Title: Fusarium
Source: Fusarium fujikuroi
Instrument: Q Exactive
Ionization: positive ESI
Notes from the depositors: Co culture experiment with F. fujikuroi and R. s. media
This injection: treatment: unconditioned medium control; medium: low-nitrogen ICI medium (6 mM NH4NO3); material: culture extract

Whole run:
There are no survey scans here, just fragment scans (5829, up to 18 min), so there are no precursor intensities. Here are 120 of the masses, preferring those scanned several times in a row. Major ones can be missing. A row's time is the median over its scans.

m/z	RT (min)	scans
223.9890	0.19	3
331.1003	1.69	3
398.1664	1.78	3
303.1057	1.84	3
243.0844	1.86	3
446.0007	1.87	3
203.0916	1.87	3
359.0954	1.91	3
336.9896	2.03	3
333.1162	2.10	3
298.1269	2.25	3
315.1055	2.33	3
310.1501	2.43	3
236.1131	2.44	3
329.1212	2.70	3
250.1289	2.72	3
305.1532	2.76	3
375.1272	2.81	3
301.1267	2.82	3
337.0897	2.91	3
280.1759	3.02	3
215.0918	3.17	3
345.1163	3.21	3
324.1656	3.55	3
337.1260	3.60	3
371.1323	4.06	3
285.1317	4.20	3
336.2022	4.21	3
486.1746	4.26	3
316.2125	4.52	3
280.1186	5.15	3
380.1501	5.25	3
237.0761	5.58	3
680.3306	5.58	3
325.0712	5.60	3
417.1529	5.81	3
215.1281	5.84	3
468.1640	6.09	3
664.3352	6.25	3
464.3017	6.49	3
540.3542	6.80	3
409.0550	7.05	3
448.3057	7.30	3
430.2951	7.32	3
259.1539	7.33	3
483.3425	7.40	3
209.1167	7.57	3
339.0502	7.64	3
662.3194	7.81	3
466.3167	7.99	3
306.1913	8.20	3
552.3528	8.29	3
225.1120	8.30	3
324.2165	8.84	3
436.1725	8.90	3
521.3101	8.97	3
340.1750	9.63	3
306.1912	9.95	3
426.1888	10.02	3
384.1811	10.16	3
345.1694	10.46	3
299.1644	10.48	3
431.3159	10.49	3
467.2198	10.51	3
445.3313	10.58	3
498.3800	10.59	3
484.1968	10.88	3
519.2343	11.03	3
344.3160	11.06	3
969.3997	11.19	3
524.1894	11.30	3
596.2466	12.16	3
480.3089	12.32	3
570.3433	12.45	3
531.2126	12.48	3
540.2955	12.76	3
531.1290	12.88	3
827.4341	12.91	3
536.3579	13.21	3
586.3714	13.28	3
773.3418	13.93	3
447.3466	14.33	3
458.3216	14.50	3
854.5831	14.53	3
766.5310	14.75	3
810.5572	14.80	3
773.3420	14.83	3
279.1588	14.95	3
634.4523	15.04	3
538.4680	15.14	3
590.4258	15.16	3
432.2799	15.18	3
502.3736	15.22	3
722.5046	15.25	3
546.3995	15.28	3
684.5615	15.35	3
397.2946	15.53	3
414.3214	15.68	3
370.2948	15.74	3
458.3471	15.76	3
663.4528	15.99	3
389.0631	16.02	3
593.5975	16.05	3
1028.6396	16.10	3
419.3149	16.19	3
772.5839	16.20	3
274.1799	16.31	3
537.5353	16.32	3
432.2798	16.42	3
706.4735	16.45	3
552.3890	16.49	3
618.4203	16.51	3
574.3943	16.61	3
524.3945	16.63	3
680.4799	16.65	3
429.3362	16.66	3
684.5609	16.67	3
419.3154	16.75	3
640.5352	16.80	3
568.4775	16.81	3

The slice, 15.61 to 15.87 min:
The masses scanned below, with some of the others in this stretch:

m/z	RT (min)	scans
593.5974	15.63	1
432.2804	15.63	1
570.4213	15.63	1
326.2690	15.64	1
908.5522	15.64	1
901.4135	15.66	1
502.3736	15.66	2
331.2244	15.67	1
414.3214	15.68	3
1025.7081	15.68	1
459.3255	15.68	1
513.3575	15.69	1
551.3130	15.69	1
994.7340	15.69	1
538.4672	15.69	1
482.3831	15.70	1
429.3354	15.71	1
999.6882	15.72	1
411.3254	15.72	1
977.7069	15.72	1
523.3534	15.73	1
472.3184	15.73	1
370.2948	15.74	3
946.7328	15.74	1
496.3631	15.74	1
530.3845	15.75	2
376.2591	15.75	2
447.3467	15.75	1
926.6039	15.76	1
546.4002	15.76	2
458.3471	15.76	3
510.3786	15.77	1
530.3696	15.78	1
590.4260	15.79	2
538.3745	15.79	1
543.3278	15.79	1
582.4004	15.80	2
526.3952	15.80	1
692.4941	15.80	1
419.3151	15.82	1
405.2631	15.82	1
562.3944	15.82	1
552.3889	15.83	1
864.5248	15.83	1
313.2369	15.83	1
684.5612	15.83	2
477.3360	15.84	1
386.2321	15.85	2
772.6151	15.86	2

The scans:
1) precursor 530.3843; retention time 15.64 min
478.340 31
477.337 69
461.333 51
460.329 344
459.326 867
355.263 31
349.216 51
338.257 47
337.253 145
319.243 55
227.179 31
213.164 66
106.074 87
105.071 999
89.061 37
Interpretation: Ion C32H52NO5+, likely [M+NH4]+ of C32H48O5; structure open. Likely class: Steroids and steroid derivatives.
Possible structures for C32H48O5 [M+NH4]+ (probability):
0.17 Cc1ccc(COC(=O)CCC(C)C2CCC3C4C(O)CC5CC(O)CCC5(C)C4CC(O)C23C)cc1
0.09 CC(CCC(=O)OCCc1ccccc1)C1CCC2C3C(O)CC4CC(O)CCC4(C)C3CC(O)C12C (in silico)
0.74 none of these
Peak assignments:
105.071: C8H9+
213.164: C16H21+
337.253: C24H33O+
459.326: C32H43O2+
477.337: C32H45O3+

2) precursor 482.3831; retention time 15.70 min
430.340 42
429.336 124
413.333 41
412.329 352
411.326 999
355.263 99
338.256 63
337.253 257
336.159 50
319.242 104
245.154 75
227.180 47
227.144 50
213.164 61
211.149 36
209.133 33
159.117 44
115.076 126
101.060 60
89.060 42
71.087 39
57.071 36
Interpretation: [M+NH4]+ of C28H48O5; a weak lead is CC(CCC(=O)OC(C)(C)C)C1CCC2C3C(O)CC4CC(O)CCC4(C)C3CC(O)C12C or something close to it. Likely class: Steroids and steroid derivatives.
Peak assignments:
101.060: C5H9O2+
115.076: C6H11O2+
159.117: C12H15+
213.164: C16H21+
227.144: C16H19O+
227.180: C17H23+
245.154: C16H21O2+
411.326: C28H43O2+
429.336: C28H45O3+

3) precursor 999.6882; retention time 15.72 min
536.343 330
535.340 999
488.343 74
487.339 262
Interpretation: Tentative composition C60H96NaO10+. Much of the strong signal is not assigned to this ion.

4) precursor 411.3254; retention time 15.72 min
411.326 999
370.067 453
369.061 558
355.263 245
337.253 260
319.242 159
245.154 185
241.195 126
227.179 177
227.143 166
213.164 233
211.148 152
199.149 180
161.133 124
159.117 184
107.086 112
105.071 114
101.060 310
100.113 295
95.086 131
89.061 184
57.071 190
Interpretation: The ion is C28H43O2+. This ion alone may not settle the call.
Peak assignments:
57.071: C4H9+
95.086: C7H11+
101.060: C5H9O2+
105.071: C8H9+
107.086: C8H11+
159.117: C12H15+
161.133: C12H17+
199.149: C15H19+
211.148: C16H19+
213.164: C16H21+
227.143: C16H19O+
227.179: C17H23+
245.154: C16H21O2+
337.253: C24H33O+
355.263: C24H35O2+
411.326: C28H43O2+ precursor

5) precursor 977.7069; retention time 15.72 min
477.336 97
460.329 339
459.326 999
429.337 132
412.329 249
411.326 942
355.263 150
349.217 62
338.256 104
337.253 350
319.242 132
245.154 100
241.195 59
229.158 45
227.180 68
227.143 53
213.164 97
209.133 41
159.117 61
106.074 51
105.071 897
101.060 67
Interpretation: Low-mass fragments fit 159.117 C12H15+, 105.071 C8H9+, 101.060 C5H9O2+. No confident formula. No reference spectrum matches.

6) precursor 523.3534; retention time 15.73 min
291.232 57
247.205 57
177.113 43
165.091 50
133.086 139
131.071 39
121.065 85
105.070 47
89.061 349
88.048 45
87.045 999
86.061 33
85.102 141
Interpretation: Low-mass fragments fit 133.086 C6H13O3+, 121.065 C8H9O+, 89.061 C4H9O2+, 87.045 C4H7O2+, 85.102 C6H13+. No confident formula. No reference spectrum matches.

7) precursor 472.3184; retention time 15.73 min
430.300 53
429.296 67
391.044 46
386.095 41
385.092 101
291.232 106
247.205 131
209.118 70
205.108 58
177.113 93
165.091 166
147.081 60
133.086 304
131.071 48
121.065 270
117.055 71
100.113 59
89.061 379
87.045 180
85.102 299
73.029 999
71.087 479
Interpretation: Low-mass fragments fit 133.086 C6H13O3+, 121.065 C8H9O+, 117.055 C5H9O3+, 100.113 C6H14N+, 89.061 C4H9O2+, 87.045 C4H7O2+, 85.102 C6H13+, 73.029 C3H5O2+, 71.087 C5H11+. Formula candidates: C25H47NO5P+, score 0.29. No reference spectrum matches.

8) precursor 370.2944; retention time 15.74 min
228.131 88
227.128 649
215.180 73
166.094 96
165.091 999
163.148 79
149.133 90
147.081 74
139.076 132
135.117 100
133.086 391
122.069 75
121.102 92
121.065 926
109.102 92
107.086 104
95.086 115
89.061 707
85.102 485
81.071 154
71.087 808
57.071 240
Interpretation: Ion C21H40NO4+, likely [M+NH4]+ of C21H36O4; structure open. Likely class: Phenol ethers.
Peak assignments:
57.071: C4H9+
71.087: C5H11+
81.071: C6H9+
85.102: C6H13+
95.086: C7H11+
107.086: C8H11+
109.102: C8H13+
121.065: C8H9O+
121.102: C9H13+
135.117: C10H15+
139.076: C8H11O2+
147.081: C10H11O+
149.133: C11H17+
163.148: C12H19+
165.091: C10H13O2+
227.128: C12H19O4+

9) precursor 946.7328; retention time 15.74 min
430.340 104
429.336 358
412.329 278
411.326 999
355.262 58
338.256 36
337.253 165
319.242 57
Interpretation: Elutes with scan 2, and together they fit one molecule, C28H48O5, as [M+NH4]+ there and [2M+NH4]+ here. [2M+NH4]+ of C28H48O5; a weak lead is CC(CCC(=O)OC(C)(C)C)C1CCC2C3C(O)CC4CC(O)CCC4(C)C3CC(O)C12C or something close to it. Likely class: Steroids and steroid derivatives. This ion alone may not settle the call.
Peak assignments:
319.242: C24H31+
337.253: C24H33O+
411.326: C28H43O2+
429.336: C28H45O3+

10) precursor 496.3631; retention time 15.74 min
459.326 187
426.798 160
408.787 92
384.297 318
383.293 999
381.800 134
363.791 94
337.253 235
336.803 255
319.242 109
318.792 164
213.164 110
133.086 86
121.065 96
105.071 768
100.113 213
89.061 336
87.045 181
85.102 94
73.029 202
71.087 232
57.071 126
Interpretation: Tentative composition C28H50NO6+.

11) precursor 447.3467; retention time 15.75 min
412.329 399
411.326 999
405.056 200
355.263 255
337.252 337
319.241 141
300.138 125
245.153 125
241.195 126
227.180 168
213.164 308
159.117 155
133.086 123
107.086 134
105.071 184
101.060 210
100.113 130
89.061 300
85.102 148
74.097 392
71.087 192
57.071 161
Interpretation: Appears at about the same time as scan 2, and together they fit one molecule, C28H48O5, as [M+NH4]+ there and [M+H-H2O]+ here. [M+H-H2O]+ of C28H48O5; a weak lead is CC(CCC(=O)OC(C)(C)C)C1CCC2C3C(O)CC4CC(O)CCC4(C)C3CC(O)C12C or something close to it. Likely class: Steroids and steroid derivatives.
Possible structures for C28H48O5 [M+H-H2O]+ (probability):
0.29 CC(CCC(=O)OC(C)(C)C)C1CCC2C3C(O)CC4CC(O)CCC4(C)C3CC(O)C12C
0.03 CC(C)COC(=O)CCC(C)C1CCC2C3C(O)CC4CC(O)CCC4(C)C3CC(O)C12C
0.68 none of these
Peak assignments:
71.087: C5H11+
85.102: C6H13+
101.060: C5H9O2+
105.071: C8H9+
107.086: C8H11+
159.117: C12H15+
213.164: C16H21+
227.180: C17H23+
241.195: C18H25+
411.326: C28H43O2+

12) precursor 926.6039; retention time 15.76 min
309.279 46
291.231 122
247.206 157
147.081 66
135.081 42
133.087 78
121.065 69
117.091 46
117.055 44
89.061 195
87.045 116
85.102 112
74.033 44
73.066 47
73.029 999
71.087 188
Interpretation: Low-mass fragments fit 133.087 C6H13O3+, 121.065 C8H9O+, 89.061 C4H9O2+, 87.045 C4H7O2+, 85.102 C6H13+, 73.029 C3H5O2+, 71.087 C5H11+. No confident formula. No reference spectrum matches.

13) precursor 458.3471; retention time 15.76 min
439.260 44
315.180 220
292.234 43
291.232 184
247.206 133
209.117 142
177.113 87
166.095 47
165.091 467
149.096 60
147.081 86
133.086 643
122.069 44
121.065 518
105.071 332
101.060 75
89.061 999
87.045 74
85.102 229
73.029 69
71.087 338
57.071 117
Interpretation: [M+NH4]+ of C25H44O6; a weak lead is CCCCCCCCCc1ccc(OCCOCCOCCOCCOCCO)cc1 or something close to it. Likely class: Benzene and substituted derivatives.
Possible structures for C25H44O6 [M+NH4]+ (probability):
0.17 CCCCCCCCCc1ccc(OCCOCCOCCOCCOCCO)cc1
0.13 CCCCCCC(C)(C)c1ccc(OCCOCCOCCOCCOCCO)cc1
0.70 none of these
Peak assignments:
57.071: C4H9+
71.087: C5H11+
73.029: C3H5O2+
85.102: C6H13+
87.045: C4H7O2+
101.060: C5H9O2+
105.071: C8H9+
121.065: C8H9O+
147.081: C10H11O+
149.096: C10H13O+
165.091: C10H13O2+
209.117: C12H17O3+
247.206: C17H27O+
315.180: C16H27O6+

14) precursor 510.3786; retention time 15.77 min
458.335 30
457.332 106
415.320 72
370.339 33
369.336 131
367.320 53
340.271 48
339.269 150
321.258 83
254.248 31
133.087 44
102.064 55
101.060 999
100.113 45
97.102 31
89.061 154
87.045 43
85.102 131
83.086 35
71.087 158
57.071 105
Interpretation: Ion C29H52NO6+, likely [M+NH4]+ of C29H48O6; structure open. Likely class: Steroids and steroid derivatives.
Peak assignments:
57.071: C4H9+
71.087: C5H11+
85.102: C6H13+
87.045: C4H7O2+
101.060: C5H9O2+
367.320: C23H43O3+
369.336: C23H45O3+
457.332: C29H45O4+

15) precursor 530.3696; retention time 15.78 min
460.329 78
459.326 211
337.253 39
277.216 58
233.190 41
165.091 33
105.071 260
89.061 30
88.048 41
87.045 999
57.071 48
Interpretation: [M+NH4]+ of C28H48O8; a weak lead is CCCCCCCCc1ccc(OCCOCCOCCOCCOCCOCCOC(C)=O)cc1 or something close to it.
Possible structures for C28H48O8 [M+NH4]+ (probability):
0.40 CCCCCCCCc1ccc(OCCOCCOCCOCCOCCOCCOC(C)=O)cc1
0.60 none of these
Peak assignments:
57.071: C4H9+
87.045: C4H7O2+
105.071: C8H9+
233.190: C16H25O+
277.216: C18H29O2+

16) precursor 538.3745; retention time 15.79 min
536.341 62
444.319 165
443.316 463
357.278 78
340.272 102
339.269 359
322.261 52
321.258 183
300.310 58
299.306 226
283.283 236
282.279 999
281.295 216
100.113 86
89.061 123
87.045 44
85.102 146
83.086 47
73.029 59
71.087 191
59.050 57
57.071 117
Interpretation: Tentative composition C30H52NO7+. A better scan would help confirm this.
Peak assignments:
57.071: C4H9+
59.050: C3H7O+
71.087: C5H11+
73.029: C3H5O2+
83.086: C6H11+
85.102: C6H13+
87.045: C4H7O2+
282.279: C18H36NO+
357.278: C24H37O2+
443.316: C28H43O4+

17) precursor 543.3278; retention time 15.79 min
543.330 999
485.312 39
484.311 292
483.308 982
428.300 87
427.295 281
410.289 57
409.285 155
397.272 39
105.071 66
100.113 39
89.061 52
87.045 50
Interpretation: Tentative composition C30H48NaO7+.
Peak assignments:
87.045: C4H7O2+
105.071: C8H9+
397.272: C24H38NaO3+
483.308: C28H44NaO5+
543.330: C30H48NaO7+ precursor

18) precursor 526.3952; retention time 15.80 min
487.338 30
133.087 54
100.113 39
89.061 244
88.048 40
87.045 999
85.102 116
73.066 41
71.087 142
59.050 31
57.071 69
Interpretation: Ion C26H56NO9+, likely [M+NH4]+ of C26H52O9; structure open.
Possible structures for C26H52O9 [M+NH4]+ (probability):
0.50 CCCCCCCCCCOCCOCCOCCOCCOCCOCCOCCOC(C)=O
0.50 none of these
Peak assignments:
57.071: C4H9+
71.087: C5H11+
73.066: C4H9O+
85.102: C6H13+
87.045: C4H7O2+
89.061: C4H9O2+
133.087: C6H13O3+

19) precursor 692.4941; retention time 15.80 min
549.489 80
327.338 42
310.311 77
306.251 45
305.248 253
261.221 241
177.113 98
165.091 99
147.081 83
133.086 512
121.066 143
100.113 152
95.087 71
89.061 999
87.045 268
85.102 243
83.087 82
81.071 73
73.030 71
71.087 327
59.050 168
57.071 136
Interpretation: Ion C36H70NO11+, likely [M+NH4]+ of C36H66O11; structure open.
Possible structures for C36H66O11 [M+NH4]+ (probability):
0.07 CCCCCCCCCCc1ccc(OCCOCCOCCOCCOCCOCCOCCOCCOCCOCCO)cc1 (in silico)
0.05 CCCCCCCCCCc1ccccc1OCCOCCOCCOCCOCCOCCOCCOCCOCCOCCO
0.88 none of these
Peak assignments:
57.071: C4H9+
59.050: C3H7O+
71.087: C5H11+
73.030: C3H5O2+
81.071: C6H9+
83.087: C6H11+
85.102: C6H13+
87.045: C4H7O2+
89.061: C4H9O2+
95.087: C7H11+
121.066: C8H9O+
133.086: C6H13O3+
147.081: C10H11O+
165.091: C10H13O2+
177.113: C8H17O4+
261.221: C18H29O+
305.248: C20H33O2+
310.311: C20H40NO+
549.489: C35H65O4+

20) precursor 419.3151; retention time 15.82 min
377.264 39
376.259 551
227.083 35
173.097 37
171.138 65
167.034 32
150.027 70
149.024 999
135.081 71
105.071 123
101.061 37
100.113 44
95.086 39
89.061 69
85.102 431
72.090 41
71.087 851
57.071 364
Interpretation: Low-mass fragments fit 105.071 C8H9+, 89.061 C4H9O2+, 85.102 C6H13+, 71.087 C5H11+. No confident formula. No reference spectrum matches.

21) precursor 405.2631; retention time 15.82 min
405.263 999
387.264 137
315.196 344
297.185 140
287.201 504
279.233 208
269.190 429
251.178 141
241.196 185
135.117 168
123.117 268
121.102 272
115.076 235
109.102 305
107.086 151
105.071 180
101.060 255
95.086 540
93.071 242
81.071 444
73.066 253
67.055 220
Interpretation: Ion C24H37O5+, likely [M+H]+ of C24H36O5; structure open. Likely class: Prenol lipids.
Peak assignments:
67.055: C5H7+
73.066: C4H9O+
81.071: C6H9+
93.071: C7H9+
95.086: C7H11+
101.060: C5H9O2+
105.071: C8H9+
107.086: C8H11+
109.102: C8H13+
115.076: C6H11O2+
121.102: C9H13+
123.117: C9H15+
135.117: C10H15+
241.196: C18H25+
269.190: C19H25O+
279.233: C18H31O2+
287.201: C19H27O2+
315.196: C20H27O3+
405.263: C24H37O5+ precursor

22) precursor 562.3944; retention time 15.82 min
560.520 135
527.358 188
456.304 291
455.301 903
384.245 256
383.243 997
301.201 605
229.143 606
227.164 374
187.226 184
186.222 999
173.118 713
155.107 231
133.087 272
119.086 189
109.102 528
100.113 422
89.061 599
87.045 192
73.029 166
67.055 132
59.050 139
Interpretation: Mass differences fit H2O + NH3 to 527.358. Low-mass fragments fit 155.107 C9H15O2+, 133.087 C6H13O3+, 119.086 C9H11+, 109.102 C8H13+, 100.113 C6H14N+, 89.061 C4H9O2+, 87.045 C4H7O2+, 73.029 C3H5O2+. No confident formula. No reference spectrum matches.

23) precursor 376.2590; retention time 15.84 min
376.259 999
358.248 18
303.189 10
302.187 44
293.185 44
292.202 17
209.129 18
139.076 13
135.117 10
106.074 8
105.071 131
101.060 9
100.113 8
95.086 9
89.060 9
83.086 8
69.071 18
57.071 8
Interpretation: Ion C21H34N3O3+, likely [M+H]+ of C21H33N3O3; structure open.
Possible structures for C21H33N3O3 [M+H]+ (probability):
0.25 CC(C)(C)C(=O)Nc1cc(NC(=O)C(C)(C)C)cc(NC(=O)C(C)(C)C)c1
0.75 none of these
Peak assignments:
69.071: C5H9+
83.086: C6H11+
95.086: C7H11+
100.113: C6H14N+
101.060: C5H9O2+
105.071: C8H9+
135.117: C10H15+
139.076: C8H11O2+
209.129: C11H17N2O2+
292.202: C16H26N3O2+
302.187: C17H24N3O2+
376.259: C21H34N3O3+ precursor

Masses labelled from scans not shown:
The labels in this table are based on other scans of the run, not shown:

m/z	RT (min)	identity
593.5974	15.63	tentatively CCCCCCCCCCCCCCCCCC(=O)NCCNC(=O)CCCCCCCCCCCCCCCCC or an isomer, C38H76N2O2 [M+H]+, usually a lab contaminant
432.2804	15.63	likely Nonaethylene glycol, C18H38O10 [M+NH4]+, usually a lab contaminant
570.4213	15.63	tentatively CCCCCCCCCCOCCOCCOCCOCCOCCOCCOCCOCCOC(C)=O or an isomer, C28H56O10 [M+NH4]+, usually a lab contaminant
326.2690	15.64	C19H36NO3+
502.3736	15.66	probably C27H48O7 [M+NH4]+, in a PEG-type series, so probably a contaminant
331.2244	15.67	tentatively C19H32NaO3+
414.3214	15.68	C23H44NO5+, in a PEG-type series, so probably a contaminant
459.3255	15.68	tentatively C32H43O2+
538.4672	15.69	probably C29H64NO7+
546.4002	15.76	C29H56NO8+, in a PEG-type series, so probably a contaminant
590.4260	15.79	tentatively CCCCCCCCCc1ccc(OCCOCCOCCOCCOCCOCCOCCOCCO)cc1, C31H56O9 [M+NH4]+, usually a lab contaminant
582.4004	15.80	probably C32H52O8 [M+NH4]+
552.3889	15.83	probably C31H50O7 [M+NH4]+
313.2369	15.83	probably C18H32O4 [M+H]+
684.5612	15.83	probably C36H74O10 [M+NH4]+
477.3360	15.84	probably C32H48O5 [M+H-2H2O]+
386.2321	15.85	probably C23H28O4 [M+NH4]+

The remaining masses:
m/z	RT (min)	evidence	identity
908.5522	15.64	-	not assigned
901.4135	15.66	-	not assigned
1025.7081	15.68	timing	probably [2M+H]+ of the molecule that gives 530.3845 (C32H48O5)
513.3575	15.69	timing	probably [M+H]+ of the molecule that gives 530.3845 (C32H48O5)
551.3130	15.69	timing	probably [M+K]+ of the molecule that gives 530.3845 (C32H48O5)
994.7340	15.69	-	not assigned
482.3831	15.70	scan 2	tentatively CC(CCC(=O)OC(C)(C)C)C1CCC2C3C(O)CC4CC(O)CCC4(C)C3CC(O)C12C or an isomer, C28H48O5 [M+NH4]+
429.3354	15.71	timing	probably [M+H-2H2O]+ of the molecule that gives 482.3831 (C28H48O5)
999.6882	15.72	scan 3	tentatively C60H96NaO10+ (the spectrum may be mixed)
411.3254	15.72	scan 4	probably C28H43O2+
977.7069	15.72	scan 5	not assigned
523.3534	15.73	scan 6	not assigned
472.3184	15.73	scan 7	not assigned
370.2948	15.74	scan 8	probably C21H36O4 [M+NH4]+, in a PEG-type series, so probably a contaminant
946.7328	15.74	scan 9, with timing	probably [2M+NH4]+ of the molecule that gives 482.3831 (C28H48O5)
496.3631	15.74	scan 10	tentatively C28H50NO6+
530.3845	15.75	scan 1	probably C32H48O5 [M+NH4]+
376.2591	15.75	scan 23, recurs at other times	probably C21H33N3O3 [M+H]+ (perhaps background, or a peak's tail)
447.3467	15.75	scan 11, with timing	probably [M+H-H2O]+ of the molecule that gives 482.3831 (C28H48O5)
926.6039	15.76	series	likely a PEG-type polymer or detergent, one of a series with steps of C2H4O
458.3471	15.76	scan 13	tentatively CCCCCCCCCc1ccc(OCCOCCOCCOCCOCCO)cc1 or an isomer, C25H44O6 [M+NH4]+, usually a lab contaminant
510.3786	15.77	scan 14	probably C29H48O6 [M+NH4]+
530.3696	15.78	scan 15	tentatively CCCCCCCCc1ccc(OCCOCCOCCOCCOCCOCCOC(C)=O)cc1 or an isomer, C28H48O8 [M+NH4]+, usually a lab contaminant
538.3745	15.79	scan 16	tentatively C30H52NO7+
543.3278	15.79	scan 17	tentatively C30H48NaO7+
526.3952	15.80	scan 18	probably C26H52O9 [M+NH4]+
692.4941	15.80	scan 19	probably C36H66O11 [M+NH4]+
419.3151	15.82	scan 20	not assigned
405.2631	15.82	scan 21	probably C24H36O5 [M+H]+
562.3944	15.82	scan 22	not assigned
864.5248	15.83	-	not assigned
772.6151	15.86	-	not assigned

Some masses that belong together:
- At 15.70 min, 4 masses probably come from one molecule, tentatively CC(CCC(=O)OC(C)(C)C)C1CCC2C3C(O)CC4CC(O)CCC4(C)C3CC(O)C12C or an isomer (C28H48O5): 482.3831 [M+NH4]+, 447.3467 [M+H-H2O]+, 429.3354 [M+H-2H2O]+ and 946.7328 [2M+NH4]+.
- At 15.75 min, 4 masses probably come from one molecule, C32H48O5: 530.3845 [M+NH4]+, 513.3575 [M+H]+, 551.3130 [M+K]+ and 1025.7081 [2M+H]+.